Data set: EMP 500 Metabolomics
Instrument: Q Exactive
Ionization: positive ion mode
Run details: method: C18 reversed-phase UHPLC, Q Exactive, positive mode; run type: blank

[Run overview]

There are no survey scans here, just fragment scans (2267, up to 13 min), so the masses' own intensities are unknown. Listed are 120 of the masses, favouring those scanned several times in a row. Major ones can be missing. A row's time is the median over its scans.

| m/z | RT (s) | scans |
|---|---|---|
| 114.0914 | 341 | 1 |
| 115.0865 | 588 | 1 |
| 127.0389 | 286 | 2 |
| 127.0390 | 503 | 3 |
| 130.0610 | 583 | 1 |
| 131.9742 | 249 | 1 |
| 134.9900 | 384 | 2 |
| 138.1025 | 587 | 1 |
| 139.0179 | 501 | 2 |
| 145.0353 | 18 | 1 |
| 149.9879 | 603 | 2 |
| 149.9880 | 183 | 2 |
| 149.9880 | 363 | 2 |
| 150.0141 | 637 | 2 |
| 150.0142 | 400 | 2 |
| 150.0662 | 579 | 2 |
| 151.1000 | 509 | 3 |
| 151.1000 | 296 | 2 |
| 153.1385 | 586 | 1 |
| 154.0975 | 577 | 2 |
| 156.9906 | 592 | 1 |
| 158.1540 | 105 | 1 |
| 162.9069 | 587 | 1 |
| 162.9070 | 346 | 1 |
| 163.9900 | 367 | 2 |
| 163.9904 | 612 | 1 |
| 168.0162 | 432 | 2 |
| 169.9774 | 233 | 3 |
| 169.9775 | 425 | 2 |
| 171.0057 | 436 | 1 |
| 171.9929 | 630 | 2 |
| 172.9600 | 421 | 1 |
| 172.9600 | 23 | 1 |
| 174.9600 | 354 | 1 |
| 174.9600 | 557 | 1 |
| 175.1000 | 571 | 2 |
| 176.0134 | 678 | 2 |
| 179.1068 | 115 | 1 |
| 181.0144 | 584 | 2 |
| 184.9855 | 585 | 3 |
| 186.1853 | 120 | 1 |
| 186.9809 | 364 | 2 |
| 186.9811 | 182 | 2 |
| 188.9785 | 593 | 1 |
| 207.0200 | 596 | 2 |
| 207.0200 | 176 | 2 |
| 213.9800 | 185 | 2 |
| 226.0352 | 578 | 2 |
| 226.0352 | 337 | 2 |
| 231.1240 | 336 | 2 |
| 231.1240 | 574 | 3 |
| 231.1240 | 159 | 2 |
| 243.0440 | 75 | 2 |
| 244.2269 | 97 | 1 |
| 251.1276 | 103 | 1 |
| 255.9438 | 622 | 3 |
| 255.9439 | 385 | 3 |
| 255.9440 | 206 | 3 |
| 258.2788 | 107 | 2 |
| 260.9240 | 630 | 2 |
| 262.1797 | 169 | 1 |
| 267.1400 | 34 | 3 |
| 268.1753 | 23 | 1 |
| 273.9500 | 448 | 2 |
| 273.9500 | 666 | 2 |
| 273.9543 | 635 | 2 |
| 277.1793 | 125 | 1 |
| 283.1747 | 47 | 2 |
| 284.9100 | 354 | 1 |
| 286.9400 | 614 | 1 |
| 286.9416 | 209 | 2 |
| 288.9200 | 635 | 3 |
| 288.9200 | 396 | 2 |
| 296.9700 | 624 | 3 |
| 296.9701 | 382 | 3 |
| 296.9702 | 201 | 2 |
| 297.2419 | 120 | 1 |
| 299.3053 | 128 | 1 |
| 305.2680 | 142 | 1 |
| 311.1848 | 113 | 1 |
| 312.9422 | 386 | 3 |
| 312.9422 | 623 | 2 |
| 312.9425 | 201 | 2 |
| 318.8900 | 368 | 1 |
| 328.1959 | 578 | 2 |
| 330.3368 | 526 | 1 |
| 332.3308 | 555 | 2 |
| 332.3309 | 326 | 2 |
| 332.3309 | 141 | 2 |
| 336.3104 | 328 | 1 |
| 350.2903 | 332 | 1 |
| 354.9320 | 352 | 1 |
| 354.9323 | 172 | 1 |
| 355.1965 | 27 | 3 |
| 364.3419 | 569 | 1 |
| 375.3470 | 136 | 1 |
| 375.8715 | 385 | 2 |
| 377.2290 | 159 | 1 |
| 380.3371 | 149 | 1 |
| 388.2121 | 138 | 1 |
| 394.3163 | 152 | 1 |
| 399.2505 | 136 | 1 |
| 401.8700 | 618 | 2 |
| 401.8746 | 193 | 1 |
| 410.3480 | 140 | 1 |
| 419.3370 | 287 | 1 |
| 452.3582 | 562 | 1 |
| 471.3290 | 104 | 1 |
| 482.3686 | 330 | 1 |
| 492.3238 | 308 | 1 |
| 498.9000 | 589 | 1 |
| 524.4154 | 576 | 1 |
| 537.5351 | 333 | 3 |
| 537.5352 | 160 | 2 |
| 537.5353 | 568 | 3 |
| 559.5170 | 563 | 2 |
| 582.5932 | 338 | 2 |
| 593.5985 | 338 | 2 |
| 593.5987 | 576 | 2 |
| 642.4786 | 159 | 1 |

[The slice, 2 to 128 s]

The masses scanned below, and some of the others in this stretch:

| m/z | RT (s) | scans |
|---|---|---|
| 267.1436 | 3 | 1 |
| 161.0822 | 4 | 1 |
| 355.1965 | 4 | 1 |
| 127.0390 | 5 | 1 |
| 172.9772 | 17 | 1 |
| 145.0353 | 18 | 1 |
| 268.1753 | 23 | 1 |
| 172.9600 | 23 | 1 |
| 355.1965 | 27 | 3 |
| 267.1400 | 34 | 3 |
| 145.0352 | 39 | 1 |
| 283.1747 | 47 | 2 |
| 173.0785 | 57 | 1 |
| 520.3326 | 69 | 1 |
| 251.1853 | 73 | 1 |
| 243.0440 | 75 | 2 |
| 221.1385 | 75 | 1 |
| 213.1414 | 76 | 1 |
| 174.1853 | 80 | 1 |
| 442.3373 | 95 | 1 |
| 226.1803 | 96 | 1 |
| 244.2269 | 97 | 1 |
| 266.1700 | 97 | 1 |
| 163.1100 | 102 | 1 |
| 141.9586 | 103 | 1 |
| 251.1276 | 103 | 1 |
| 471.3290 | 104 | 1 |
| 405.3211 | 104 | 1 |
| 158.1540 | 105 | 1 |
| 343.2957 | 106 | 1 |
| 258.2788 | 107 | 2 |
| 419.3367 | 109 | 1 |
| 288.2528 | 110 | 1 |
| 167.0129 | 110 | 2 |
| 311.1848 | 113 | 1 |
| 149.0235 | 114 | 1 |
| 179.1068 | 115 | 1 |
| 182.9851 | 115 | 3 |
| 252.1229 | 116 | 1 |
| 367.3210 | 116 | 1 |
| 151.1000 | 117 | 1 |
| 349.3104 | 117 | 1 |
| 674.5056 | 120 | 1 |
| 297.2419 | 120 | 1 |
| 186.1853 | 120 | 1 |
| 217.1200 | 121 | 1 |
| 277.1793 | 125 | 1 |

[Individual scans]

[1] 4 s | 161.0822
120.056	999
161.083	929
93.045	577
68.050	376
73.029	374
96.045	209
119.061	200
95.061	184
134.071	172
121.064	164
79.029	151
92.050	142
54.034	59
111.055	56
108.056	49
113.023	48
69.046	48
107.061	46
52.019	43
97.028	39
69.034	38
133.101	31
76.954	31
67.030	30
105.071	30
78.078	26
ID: The ion is C8H9N4+.
Peaks:
52.019 C3H2N+ (loss of C5H7N3)
54.034 C3H4N+ (loss of C5H5N3)
68.050 C4H6N+ (loss of C4H3N3)
69.046 C3H5N2+ (loss of C5H4N2)
79.029 C4H3N2+ (loss of C4H6N2)
92.050 C6H6N+ (loss of C2H3N3)
93.045 C5H5N2+ (loss of C3H4N2)
95.061 C5H7N2+ (loss of C3H2N2)
107.061 C6H7N2+ (loss of C2H2N2)
108.056 C5H6N3+ (loss of C3H3N)
119.061 C7H7N2+ (loss of CH2N2)
120.056 C6H6N3+ (loss of C2H3N)
121.064 C6H7N3+•
134.071 C7H8N3+ (loss of HCN)
161.083 C8H9N4+ (precursor)

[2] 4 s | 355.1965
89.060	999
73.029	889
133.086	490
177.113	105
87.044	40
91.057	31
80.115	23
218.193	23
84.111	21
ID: Ion C15H31O9+, likely [M+H]+ of C15H30O9; structure open. Likely class: Carboxylic acids and derivatives.
Ranked candidates for C15H30O9 [M+H]+:
O=COCCOCCOCCOCCOCCOCCOCCO (in silico), p=22%
none of these, p=78%
Peaks:
73.029 C3H5O2+
89.060 C4H9O2+
133.086 C6H13O3+
177.113 C8H17O4+ (loss of C7H14O5)

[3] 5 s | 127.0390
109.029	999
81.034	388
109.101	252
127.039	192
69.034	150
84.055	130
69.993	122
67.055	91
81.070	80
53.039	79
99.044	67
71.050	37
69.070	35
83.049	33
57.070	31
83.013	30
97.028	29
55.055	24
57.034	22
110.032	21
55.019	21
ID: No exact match. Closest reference: 3,4-dihydroxyphenylglycol, OCC(O)c1ccc(O)c(O)c1 ([M+H-H2O]+ 153.0546), shifted by -26.0157 (-C2H2). Ion formula C6H7O3+. Treat the relationship as a lead only.
Peaks:
53.039 C4H5+ (loss of C2H2O3)
55.055 C4H7+ (loss of C2O3)
57.034 C3H5O+ (loss of C3H2O2)
69.034 C4H5O+ (loss of C2H2O2)
71.050 C4H7O+ (loss of C2O2)
81.034 C5H5O+ (loss of CH2O2)
83.013 C4H3O2+ (loss of C2H4O)
83.049 C5H7O+ (loss of CO2)
97.028 C5H5O2+ (loss of CH2O)
99.044 C5H7O2+ (loss of CO)
109.029 C6H5O2+ (loss of H2O)
127.039 C6H7O3+ (precursor)

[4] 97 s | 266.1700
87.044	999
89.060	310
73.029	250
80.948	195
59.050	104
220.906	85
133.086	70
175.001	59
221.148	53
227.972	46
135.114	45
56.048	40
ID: Low-mass fragments fit 133.086 C6H13O3+, 89.060 C4H9O2+, 87.044 C4H7O2+, 73.029 C3H5O2+, 59.050 C3H7O+. Ranked ion formulas (unconfirmed): C10H24N3O5+, score 0.27.

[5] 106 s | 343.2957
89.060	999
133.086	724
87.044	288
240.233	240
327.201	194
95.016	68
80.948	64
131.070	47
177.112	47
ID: Tentative composition C19H39N2O3+.
Peaks:
87.044 C4H7O2+
131.070 C6H11O3+
240.233 C15H30NO+ (loss of C4H9NO2)

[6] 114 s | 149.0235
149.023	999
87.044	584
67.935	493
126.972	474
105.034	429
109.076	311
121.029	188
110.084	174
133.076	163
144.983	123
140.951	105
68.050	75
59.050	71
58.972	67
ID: The ion is C8H5O3+. This scan alone may not settle the call.

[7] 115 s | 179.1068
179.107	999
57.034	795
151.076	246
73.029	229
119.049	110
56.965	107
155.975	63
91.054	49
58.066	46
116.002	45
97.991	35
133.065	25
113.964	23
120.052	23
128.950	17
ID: Ion C11H15O2+, likely [M+H]+ of C11H14O2; structure open.
Peaks:
57.034 C3H5O+ (loss of C8H10O)
73.029 C3H5O2+ (loss of C8H10)
91.054 C7H7+ (loss of C4H8O2)
119.049 C8H7O+ (loss of C3H8O)
151.076 C9H11O2+ (loss of C2H4)
179.107 C11H15O2+ (precursor)

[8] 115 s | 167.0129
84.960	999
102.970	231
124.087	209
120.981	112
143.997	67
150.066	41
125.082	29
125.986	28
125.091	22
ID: Likely inorganic or metal-containing ion.

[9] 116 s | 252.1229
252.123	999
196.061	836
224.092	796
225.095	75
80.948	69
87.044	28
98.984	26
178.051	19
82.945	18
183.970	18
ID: Likely CCOC(=O)c1cc(C(=O)OCC)c(C)nc1C (C13H17NO4, [M+H]+). Likely class: Pyridines and derivatives.
Ranked candidates for C13H17NO4 [M+H]+:
CCOC(=O)c1cc(C(=O)OCC)c(C)nc1C, p=73%
diethyl 2-ethylpyridine-3,5-dicarboxylate, CCOC(=O)c1cnc(CC)c(C(=O)OCC)c1, p=8%
none of these, p=19%
Peaks:
196.061 C9H10NO4+ (loss of C4H8)
224.092 C11H14NO4+ (loss of C2H4)
252.123 C13H18NO4+ (precursor)

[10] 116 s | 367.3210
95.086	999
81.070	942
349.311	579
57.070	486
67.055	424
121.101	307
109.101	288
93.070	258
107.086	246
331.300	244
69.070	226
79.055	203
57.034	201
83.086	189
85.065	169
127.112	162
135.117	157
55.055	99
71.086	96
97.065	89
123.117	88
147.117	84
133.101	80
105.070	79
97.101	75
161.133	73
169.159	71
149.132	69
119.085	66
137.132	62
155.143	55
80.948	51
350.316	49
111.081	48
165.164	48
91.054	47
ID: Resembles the [M+H]+ spectrum of FA 20:2 (m/z 309.2788); the precursor differs by +C3H6O. Ion C23H43O3+, neutral C23H42O3. The scaffold is a hypothesis.
Peaks:
67.055 C5H7+
79.055 C6H7+
81.070 C6H9+
83.086 C6H11+
85.065 C5H9O+
91.054 C7H7+
93.070 C7H9+
95.086 C7H11+
97.065 C6H9O+
97.101 C7H13+
105.070 C8H9+
107.086 C8H11+
109.101 C8H13+
111.081 C7H11O+
119.085 C9H11+
121.101 C9H13+
123.117 C9H15+
133.101 C10H13+
135.117 C10H15+
137.132 C10H17+
147.117 C11H15+
149.132 C11H17+
155.143 C10H19O+
161.133 C12H17+
169.159 C11H21O+ (loss of C12H22O2)
331.300 C23H39O+ (loss of 2 H2O)
349.311 C23H41O2+ (loss of H2O)

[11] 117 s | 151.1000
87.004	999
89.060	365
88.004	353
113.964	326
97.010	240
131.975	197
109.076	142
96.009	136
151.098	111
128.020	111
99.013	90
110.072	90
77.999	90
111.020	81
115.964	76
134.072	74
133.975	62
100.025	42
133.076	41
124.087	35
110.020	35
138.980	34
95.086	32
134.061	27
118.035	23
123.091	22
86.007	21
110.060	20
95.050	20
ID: Unknown.

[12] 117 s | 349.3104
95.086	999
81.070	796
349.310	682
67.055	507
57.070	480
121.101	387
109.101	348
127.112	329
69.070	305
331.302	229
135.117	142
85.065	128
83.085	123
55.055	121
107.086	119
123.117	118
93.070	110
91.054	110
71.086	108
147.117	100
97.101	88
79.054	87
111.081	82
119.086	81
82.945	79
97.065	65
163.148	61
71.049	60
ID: Appears at about the same time as scan 10, and together they fit one molecule, C23H42O3, as [M+H]+ there and [M+H-H2O]+ here. The ion is then C23H41O2+.
Peaks:
55.055 C4H7+
57.070 C4H9+
67.055 C5H7+
69.070 C5H9+
71.049 C4H7O+
71.086 C5H11+
79.054 C6H7+
81.070 C6H9+
83.085 C6H11+
85.065 C5H9O+
91.054 C7H7+
93.070 C7H9+
95.086 C7H11+
97.065 C6H9O+
97.101 C7H13+
107.086 C8H11+
109.101 C8H13+
111.081 C7H11O+
119.086 C9H11+
121.101 C9H13+
123.117 C9H15+
127.112 C8H15O+
135.117 C10H15+
147.117 C11H15+
163.148 C12H19+ (loss of C11H22O2)
349.310 C23H41O2+ (precursor)

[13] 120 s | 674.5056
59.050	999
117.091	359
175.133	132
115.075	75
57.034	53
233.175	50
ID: Likely PPG (11), CC(O)COC(C)COC(C)COC(C)COC(C)COC(C)COC(C)COC(C)COC(C)COC(C)COC(C)CO (C33H68O12, [M+NH4]+). Likely class: Organooxygen compounds.
Ranked candidates for C33H68O12 [M+NH4]+:
PPG (11), CC(O)COC(C)COC(C)COC(C)COC(C)COC(C)COC(C)COC(C)COC(C)COC(C)COC(C)CO, p=84%
none of these, p=16%
Peaks:
57.034 C3H5O+
59.050 C3H7O+
115.075 C6H11O2+
117.091 C6H13O2+
175.133 C9H19O3+
233.175 C12H25O4+

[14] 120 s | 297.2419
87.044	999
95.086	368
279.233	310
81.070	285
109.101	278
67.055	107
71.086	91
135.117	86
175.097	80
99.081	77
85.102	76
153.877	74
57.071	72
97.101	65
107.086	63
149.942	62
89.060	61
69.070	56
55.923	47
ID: Tentative composition C18H33O3+. The call may need more than this one scan.
Peaks:
57.071 C4H9+
67.055 C5H7+
69.070 C5H9+
71.086 C5H11+
81.070 C6H9+
85.102 C6H13+
87.044 C4H7O2+
95.086 C7H11+
97.101 C7H13+
99.081 C6H11O+ (loss of C12H22O2)
107.086 C8H11+ (loss of C10H22O3)
109.101 C8H13+ (loss of C10H20O3)
135.117 C10H15+ (loss of C8H18O3)
279.233 C18H31O2+ (loss of H2O)

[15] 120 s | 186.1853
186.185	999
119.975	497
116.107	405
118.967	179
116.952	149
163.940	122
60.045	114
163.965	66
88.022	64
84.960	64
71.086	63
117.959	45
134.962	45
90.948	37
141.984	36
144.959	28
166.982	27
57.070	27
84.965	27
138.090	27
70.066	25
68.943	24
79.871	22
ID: Ion C11H24NO+, likely [M+H]+ of C11H23NO; structure open.

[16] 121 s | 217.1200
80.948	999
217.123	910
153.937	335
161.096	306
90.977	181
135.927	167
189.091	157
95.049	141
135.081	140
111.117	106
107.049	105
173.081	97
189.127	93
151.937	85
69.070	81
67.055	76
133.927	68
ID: Low-mass fragments fit 135.081 C9H11O+, 111.117 C8H15+, 69.070 C5H9+, 67.055 C5H7+.

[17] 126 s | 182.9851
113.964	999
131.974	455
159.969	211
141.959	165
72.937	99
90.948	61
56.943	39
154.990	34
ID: Likely inorganic or metal-containing ion.

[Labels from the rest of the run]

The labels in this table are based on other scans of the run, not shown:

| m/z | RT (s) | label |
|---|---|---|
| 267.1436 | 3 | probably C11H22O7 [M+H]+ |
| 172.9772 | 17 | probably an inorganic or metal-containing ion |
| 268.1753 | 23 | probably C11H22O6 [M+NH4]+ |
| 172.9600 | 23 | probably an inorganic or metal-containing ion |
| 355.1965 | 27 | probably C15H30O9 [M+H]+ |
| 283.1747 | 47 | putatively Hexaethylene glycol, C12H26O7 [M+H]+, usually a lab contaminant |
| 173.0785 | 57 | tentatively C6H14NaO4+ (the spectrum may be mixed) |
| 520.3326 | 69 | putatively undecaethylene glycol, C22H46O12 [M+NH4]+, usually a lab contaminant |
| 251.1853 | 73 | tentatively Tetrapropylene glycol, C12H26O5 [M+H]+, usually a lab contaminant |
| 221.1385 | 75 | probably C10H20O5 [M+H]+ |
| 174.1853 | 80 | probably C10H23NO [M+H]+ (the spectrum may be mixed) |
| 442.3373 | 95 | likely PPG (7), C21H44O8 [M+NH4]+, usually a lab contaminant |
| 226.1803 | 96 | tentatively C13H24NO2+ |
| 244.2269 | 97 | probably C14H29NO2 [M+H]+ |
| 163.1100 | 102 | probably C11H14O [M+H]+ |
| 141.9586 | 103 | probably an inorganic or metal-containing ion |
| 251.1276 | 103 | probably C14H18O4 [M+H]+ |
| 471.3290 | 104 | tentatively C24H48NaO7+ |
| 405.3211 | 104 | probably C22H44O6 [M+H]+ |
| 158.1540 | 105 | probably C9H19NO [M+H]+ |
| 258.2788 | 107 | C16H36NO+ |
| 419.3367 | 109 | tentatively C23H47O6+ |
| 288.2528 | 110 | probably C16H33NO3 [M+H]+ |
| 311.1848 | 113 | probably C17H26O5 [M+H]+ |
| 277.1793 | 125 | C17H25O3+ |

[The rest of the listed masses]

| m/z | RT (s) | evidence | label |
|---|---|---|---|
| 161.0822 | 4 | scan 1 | C8H9N4+ |
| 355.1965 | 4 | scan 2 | probably C15H30O9 [M+H]+ |
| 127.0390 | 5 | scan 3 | C6H7O3+ |
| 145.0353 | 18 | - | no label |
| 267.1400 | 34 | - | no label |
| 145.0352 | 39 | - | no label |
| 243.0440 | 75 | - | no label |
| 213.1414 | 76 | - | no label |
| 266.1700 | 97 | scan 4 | no label |
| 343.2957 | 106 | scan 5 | tentatively C19H39N2O3+ |
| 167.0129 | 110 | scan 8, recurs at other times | probably an inorganic or metal-containing ion (perhaps background, or a peak's tail) |
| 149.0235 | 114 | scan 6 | probably C8H5O3+ |
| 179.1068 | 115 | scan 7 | probably C11H14O2 [M+H]+ |
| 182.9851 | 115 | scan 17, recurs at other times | probably an inorganic or metal-containing ion (perhaps background, or a peak's tail) |
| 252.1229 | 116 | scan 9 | likely CCOC(=O)c1cc(C(=O)OCC)c(C)nc1C, C13H17NO4 [M+H]+ |
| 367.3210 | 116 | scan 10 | probably C23H42O3 [M+H]+ |
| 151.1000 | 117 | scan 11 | no label |
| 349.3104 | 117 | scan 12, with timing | probably [M+H-H2O]+ of the molecule that gives 367.3210 (C23H42O3) |
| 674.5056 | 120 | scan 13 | likely PPG (11), C33H68O12 [M+NH4]+, usually a lab contaminant |
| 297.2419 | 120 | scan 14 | tentatively C18H33O3+ |
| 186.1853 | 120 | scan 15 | probably C11H23NO [M+H]+ |
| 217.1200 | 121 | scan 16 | no label |

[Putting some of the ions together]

- At 116 s, 2 masses probably come from one molecule, C23H42O3: 367.3210 [M+H]+ and 349.3104 [M+H-H2O]+.